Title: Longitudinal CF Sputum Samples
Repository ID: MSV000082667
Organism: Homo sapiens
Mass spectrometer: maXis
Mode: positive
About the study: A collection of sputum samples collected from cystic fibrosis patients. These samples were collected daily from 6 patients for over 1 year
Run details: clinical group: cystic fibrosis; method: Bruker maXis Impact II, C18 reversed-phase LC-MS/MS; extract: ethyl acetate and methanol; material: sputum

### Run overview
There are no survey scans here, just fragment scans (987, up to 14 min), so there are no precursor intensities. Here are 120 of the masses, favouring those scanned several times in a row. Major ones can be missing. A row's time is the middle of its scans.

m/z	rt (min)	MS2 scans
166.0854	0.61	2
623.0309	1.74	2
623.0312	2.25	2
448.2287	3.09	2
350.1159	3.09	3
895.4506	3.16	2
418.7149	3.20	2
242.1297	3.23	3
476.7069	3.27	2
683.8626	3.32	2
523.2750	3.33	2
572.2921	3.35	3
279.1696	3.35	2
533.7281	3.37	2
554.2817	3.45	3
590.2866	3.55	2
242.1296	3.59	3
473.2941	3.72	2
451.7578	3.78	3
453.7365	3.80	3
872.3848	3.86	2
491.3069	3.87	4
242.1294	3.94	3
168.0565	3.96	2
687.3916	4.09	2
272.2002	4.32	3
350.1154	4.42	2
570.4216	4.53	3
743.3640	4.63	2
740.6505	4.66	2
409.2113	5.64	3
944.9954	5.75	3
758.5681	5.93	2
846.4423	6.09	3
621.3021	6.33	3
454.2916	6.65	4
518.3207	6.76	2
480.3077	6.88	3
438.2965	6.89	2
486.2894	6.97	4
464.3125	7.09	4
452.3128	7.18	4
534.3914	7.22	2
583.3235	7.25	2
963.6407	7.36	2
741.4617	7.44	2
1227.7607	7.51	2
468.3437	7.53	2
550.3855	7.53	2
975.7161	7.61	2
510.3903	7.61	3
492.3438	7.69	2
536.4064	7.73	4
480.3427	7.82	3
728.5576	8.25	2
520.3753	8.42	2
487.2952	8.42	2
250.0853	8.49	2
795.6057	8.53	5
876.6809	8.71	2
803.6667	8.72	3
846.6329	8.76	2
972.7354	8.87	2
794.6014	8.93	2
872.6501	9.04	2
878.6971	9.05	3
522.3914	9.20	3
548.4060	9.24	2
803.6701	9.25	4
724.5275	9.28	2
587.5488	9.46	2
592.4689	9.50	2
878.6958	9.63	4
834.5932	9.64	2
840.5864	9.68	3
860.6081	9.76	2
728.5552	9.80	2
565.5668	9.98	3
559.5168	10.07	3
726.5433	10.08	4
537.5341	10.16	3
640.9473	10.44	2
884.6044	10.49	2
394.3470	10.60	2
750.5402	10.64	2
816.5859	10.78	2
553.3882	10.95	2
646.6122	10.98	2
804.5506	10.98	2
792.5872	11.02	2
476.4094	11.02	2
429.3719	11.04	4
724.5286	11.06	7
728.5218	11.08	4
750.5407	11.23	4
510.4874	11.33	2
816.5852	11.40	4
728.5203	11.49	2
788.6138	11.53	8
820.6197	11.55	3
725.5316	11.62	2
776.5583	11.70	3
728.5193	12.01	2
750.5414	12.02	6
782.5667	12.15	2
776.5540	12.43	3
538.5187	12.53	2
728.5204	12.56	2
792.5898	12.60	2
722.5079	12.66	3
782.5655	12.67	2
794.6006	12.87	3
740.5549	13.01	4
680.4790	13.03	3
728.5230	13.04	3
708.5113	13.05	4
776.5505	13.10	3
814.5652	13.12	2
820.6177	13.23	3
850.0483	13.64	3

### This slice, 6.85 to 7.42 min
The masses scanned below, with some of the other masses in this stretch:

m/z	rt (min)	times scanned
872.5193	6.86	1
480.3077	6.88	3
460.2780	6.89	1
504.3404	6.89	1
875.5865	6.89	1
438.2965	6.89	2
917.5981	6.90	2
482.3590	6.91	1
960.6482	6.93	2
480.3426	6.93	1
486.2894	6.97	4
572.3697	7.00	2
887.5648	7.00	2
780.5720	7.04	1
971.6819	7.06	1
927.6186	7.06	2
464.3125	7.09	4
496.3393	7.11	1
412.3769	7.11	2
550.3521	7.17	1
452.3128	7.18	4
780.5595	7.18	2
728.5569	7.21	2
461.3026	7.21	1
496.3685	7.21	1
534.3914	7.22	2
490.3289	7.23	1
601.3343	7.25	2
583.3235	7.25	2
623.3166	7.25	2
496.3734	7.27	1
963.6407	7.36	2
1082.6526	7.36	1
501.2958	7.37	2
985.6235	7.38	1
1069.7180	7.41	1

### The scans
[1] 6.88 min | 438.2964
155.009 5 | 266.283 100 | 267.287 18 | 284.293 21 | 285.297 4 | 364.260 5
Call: Lipid LPE O-16:1 (C21H44NO6P, [M+H]+), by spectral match.
Annotated peaks:
m/z 155.009 C3H8O5P+
m/z 266.283 C18H36N+
m/z 284.293 C18H38NO+
m/z 364.260 C18H39NO4P+

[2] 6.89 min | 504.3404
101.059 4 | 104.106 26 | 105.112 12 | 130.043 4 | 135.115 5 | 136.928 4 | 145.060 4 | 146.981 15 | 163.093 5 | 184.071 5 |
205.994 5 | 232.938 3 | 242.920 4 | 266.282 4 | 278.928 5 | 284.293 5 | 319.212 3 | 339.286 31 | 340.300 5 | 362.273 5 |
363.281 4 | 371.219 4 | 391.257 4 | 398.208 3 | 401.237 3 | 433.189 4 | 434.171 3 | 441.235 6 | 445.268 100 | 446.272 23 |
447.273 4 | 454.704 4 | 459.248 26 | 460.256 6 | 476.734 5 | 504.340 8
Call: A weak lead: LPC O-16:0, C24H52NO6P, [M+Na]+.
Annotated peaks:
m/z 101.059 C5H9O2+
m/z 104.106 C5H14NO+
m/z 135.115 C10H15+
m/z 146.981 C2H5NaO4P+
m/z 284.293 C18H38NO+
m/z 445.268 C21H43NaO6P+
m/z 504.340 C24H52NNaO6P+ precursor

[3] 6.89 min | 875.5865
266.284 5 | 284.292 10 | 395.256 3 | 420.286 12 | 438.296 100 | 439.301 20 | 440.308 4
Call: Comes out with scan 1, and together they fit one molecule, C21H44NO6P, as [M+H]+ there and [2M+H]+ here. That would make the ion C42H89N2O12P2+.
Annotated peaks:
m/z 266.284 C18H36N+
m/z 284.292 C18H38NO+

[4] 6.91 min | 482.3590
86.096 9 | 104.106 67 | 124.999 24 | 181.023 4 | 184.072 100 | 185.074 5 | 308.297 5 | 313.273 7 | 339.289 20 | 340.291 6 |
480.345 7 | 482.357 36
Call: Appears at about the same time as scan 2, and together they fit one molecule, C24H52NO6P, as [M+Na]+ there and [M+H]+ here. C24H52NO6P, [M+H]+: LPC O-16:0 or an isomer (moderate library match).
Annotated peaks:
m/z 86.096 C5H12N+
m/z 104.106 C5H14NO+
m/z 124.999 C2H6O4P+
m/z 482.357 C24H53NO6P+ precursor

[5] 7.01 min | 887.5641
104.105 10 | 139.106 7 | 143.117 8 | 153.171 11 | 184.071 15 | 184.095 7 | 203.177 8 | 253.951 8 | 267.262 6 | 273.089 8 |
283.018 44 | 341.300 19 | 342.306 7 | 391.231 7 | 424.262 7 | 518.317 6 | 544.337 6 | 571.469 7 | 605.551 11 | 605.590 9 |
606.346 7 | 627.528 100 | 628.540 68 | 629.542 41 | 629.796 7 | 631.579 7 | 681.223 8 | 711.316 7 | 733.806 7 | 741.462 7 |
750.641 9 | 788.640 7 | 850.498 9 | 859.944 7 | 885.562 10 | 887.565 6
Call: A weak lead: PI 38:4, C47H83O13P, [M+H]+.
Annotated peaks:
m/z 203.177 C15H23+
m/z 273.089 C19H13O2+
m/z 391.231 C19H35O8+
m/z 571.469 C37H63O4+
m/z 627.528 C41H71O4+
m/z 628.540 C41H72O4+•
m/z 631.579 C45H75O+
m/z 741.462 C40H70O10P+

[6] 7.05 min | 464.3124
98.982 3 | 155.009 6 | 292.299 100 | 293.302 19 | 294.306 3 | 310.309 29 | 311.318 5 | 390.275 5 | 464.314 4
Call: [M+H]+ of LPE O-18:2, C23H46NO6P; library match, given at the level the spectrum supports.
Annotated peaks:
m/z 155.009 C3H8O5P+
m/z 292.299 C20H38N+
m/z 310.309 C20H40NO+
m/z 390.275 C20H41NO4P+
m/z 464.314 C23H47NO6P+ precursor

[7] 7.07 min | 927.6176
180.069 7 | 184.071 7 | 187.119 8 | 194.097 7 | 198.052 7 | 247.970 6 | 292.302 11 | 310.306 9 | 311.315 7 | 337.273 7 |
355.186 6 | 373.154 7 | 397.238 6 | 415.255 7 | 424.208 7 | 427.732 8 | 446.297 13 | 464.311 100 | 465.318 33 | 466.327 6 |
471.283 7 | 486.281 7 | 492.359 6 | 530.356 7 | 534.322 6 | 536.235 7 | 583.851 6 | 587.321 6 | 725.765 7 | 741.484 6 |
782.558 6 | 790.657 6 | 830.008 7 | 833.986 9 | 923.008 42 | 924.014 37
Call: Comes out with scan 6, and the two masses fit one molecule, C23H46NO6P, as [M+H]+ there and [2M+H]+ here. That would make the ion C46H93N2O12P2+.
Annotated peaks:
m/z 198.052 C5H13NO5P+
m/z 247.970 C3H8NO8P2+
m/z 337.273 C21H37O3+
m/z 355.186 C15H32O7P+
m/z 373.154 C21H26O4P+
m/z 464.311 C23H47NO6P+
m/z 465.318 C27H45O6+
m/z 530.356 C28H53NO6P+
m/z 536.235 C20H44NO11P2+
m/z 587.321 C25H53N2O9P2+
m/z 782.558 C44H82NO6P2+

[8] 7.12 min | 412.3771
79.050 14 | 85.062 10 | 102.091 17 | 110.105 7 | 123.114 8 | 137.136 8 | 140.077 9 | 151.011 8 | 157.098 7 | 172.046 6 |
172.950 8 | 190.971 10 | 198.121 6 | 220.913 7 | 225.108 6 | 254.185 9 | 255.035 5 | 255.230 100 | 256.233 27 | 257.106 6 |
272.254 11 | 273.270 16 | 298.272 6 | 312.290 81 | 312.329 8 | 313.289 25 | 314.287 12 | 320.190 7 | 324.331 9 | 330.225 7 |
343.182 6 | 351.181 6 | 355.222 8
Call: Tentative composition C25H50NO3+. A better scan would help confirm this.

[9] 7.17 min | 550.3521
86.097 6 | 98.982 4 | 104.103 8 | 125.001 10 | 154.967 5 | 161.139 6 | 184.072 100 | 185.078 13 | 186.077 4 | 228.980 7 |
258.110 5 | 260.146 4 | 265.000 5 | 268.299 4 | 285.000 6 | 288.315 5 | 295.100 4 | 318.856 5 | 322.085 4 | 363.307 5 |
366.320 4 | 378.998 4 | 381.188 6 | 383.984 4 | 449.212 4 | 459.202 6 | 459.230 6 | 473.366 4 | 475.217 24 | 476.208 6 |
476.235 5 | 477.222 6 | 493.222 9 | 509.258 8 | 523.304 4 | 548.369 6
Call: C27H53NO8P+; most likely C27H52NO8P as [M+H]+. No structure assigned. A better scan would help confirm this.
Annotated peaks:
m/z 258.110 C15H16NO3+
m/z 363.307 C20H43O5+

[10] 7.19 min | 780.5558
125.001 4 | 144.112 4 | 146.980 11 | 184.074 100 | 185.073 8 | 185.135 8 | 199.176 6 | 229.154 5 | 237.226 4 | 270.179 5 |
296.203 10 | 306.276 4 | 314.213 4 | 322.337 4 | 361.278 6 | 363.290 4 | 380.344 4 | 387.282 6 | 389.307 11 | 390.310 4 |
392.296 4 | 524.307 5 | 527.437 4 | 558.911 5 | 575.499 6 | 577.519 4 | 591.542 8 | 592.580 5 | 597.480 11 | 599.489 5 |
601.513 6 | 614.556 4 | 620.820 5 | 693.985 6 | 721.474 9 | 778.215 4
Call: C44H79NO8P+; most likely C44H78NO8P as [M+H]+. No structure assigned. A better scan would help confirm this.
Annotated peaks:
m/z 389.307 C28H39N+•
m/z 575.499 C37H67O4+
m/z 592.580 C42H74N+
m/z 597.480 C32H70O7P+
m/z 601.513 C39H69O4+
m/z 721.474 C41H70O8P+

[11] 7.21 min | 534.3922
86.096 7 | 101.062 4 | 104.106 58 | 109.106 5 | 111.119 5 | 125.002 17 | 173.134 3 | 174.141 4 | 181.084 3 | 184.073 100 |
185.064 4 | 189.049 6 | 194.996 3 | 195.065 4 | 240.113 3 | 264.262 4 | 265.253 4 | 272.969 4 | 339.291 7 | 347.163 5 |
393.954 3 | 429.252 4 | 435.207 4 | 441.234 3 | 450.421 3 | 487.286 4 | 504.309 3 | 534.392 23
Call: C28H57NO6P+; most likely C28H56NO6P as [M+H]+. No structure assigned. A better scan would help confirm this.
Annotated peaks:
m/z 86.096 C5H12N+
m/z 104.106 C5H14NO+
m/z 534.392 C28H57NO6P+ precursor

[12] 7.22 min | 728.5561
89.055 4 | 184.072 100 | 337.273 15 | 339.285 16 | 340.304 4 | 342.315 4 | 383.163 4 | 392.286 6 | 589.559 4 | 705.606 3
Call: Tentative composition C41H79NO7P+.
Annotated peaks:
m/z 337.273 C21H37O3+

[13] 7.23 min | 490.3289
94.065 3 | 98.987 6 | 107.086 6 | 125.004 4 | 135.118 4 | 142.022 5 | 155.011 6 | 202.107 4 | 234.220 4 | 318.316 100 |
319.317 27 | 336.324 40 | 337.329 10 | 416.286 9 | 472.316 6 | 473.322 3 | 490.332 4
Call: Ion formula C25H49NO6P+; adduct and structure open. A better scan would help confirm this.

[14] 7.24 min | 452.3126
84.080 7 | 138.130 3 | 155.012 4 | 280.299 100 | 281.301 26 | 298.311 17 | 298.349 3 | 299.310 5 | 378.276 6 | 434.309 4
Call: Tentative composition C22H47NO6P+. A better scan would help confirm this.
Annotated peaks:
m/z 84.080 C5H10N+
m/z 280.299 C19H38N+
m/z 378.276 C19H41NO4P+

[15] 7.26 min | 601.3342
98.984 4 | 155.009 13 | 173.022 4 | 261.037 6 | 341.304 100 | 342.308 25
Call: A weak lead: LPI 18:0, C27H53O12P, [M+H]+.
Annotated peaks:
m/z 155.009 C3H8O5P+
m/z 341.304 C21H41O3+

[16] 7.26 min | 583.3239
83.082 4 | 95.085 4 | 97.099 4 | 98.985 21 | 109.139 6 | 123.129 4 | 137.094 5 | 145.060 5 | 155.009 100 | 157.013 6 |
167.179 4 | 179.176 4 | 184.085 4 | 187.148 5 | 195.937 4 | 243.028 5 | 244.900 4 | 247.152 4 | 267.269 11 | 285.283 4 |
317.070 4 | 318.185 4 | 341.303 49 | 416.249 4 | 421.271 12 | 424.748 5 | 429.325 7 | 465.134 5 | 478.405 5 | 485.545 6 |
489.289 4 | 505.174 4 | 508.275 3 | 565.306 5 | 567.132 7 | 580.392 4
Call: Elutes with scan 15, and the two masses fit one molecule, C27H53O12P, as [M+H]+ there and [M+H-H2O]+ here. The ion is then C27H52O11P+.
Annotated peaks:
m/z 95.085 C7H11+
m/z 137.094 C9H13O+
m/z 155.009 C3H8O5P+
m/z 167.179 C12H23+
m/z 187.148 C14H19+
m/z 243.028 C13H7O5+
m/z 341.303 C21H41O3+

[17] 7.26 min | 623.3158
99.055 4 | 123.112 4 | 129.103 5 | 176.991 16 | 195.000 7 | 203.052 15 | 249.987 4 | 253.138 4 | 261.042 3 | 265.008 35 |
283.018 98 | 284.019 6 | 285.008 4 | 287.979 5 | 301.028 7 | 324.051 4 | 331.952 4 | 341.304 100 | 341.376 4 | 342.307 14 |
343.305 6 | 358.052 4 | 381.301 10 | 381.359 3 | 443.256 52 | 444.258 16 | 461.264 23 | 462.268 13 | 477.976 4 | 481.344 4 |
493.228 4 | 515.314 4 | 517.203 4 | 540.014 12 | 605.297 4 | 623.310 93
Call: Comes out with scan 15, and together they fit one molecule, C27H53O12P, as [M+H]+ there and [M+Na]+ here. Likely the lipid LPI 18:0 (C27H53O12P, [M+Na]+).
Annotated peaks:
m/z 176.991 C3H7NaO5P+
m/z 203.052 C6H12NaO6+
m/z 283.018 C6H13NaO9P+
m/z 301.028 C6H15NaO10P+
m/z 341.304 C21H41O3+
m/z 461.264 C23H42O7P+
m/z 623.310 C27H53NaO12P+ precursor

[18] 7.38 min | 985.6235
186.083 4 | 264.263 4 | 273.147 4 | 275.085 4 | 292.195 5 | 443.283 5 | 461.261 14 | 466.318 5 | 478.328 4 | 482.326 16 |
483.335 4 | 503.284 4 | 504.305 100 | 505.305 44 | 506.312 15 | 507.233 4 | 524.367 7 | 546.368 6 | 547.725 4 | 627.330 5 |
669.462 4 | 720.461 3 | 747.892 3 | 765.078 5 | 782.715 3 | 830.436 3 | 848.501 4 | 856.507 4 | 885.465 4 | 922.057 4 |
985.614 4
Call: Tentative composition C46H96N2NaO14P2+.

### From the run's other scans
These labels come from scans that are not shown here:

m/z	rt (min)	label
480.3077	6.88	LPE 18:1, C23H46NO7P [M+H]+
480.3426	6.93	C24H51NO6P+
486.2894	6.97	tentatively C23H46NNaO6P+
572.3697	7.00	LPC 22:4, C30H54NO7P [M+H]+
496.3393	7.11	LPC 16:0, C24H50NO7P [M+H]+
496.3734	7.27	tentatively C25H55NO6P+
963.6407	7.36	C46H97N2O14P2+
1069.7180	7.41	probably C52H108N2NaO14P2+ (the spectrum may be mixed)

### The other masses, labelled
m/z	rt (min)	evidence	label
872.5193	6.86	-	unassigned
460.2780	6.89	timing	probably [M+Na]+ of the molecule that gives 438.2965 (putatively LPE O-16:1)
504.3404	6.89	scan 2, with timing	probably [M+Na]+ of the molecule that gives 482.3590 (tentatively LPC O-16:0 or an isomer)
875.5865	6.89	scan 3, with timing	probably [2M+H]+ of the molecule that gives 438.2965 (putatively LPE O-16:1)
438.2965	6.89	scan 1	putatively LPE O-16:1, C21H44NO6P [M+H]+
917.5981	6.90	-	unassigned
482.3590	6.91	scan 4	tentatively LPC O-16:0 or an isomer, C24H52NO6P [M+H]+
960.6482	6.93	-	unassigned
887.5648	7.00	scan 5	tentatively PI 38:4, C47H83O13P [M+H]+
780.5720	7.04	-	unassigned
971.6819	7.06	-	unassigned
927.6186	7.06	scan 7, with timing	probably [2M+H]+ of the molecule that gives 464.3125 (putatively LPE O-18:2)
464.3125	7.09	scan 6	putatively LPE O-18:2, C23H46NO6P [M+H]+
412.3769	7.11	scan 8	tentatively C25H50NO3+
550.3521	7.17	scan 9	probably C27H52NO8P [M+H]+
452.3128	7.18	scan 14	tentatively C22H47NO6P+
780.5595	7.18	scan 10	probably C44H78NO8P [M+H]+
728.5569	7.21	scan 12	tentatively C41H79NO7P+
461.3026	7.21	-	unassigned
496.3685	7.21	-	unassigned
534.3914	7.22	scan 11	probably C28H56NO6P [M+H]+
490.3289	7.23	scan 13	probably C25H49NO6P+
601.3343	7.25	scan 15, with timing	probably [M+H]+ of the molecule that gives 623.3166 (likely LPI 18:0)
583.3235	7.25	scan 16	tentatively C27H52O11P+
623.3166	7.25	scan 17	likely LPI 18:0, C27H53O12P [M+Na]+
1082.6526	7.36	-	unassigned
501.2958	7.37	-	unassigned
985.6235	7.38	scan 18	tentatively C46H96N2NaO14P2+

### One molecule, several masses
- At 6.89 min, 3 masses probably come from one molecule, putatively LPE O-16:1 (C21H44NO6P): 438.2965 [M+H]+, 460.2780 [M+Na]+ and 875.5865 [2M+H]+.
- At 6.91 min, 2 masses probably come from one molecule, tentatively LPC O-16:0 or an isomer (C24H52NO6P): 482.3590 [M+H]+ and 504.3404 [M+Na]+.
- At 7.09 min, 2 masses probably come from one molecule, putatively LPE O-18:2 (C23H46NO6P): 464.3125 [M+H]+ and 927.6186 [2M+H]+.
- At 7.25 min, 2 masses probably come from one molecule, likely LPI 18:0 (C27H53O12P): 623.3166 [M+Na]+ and 601.3343 [M+H]+.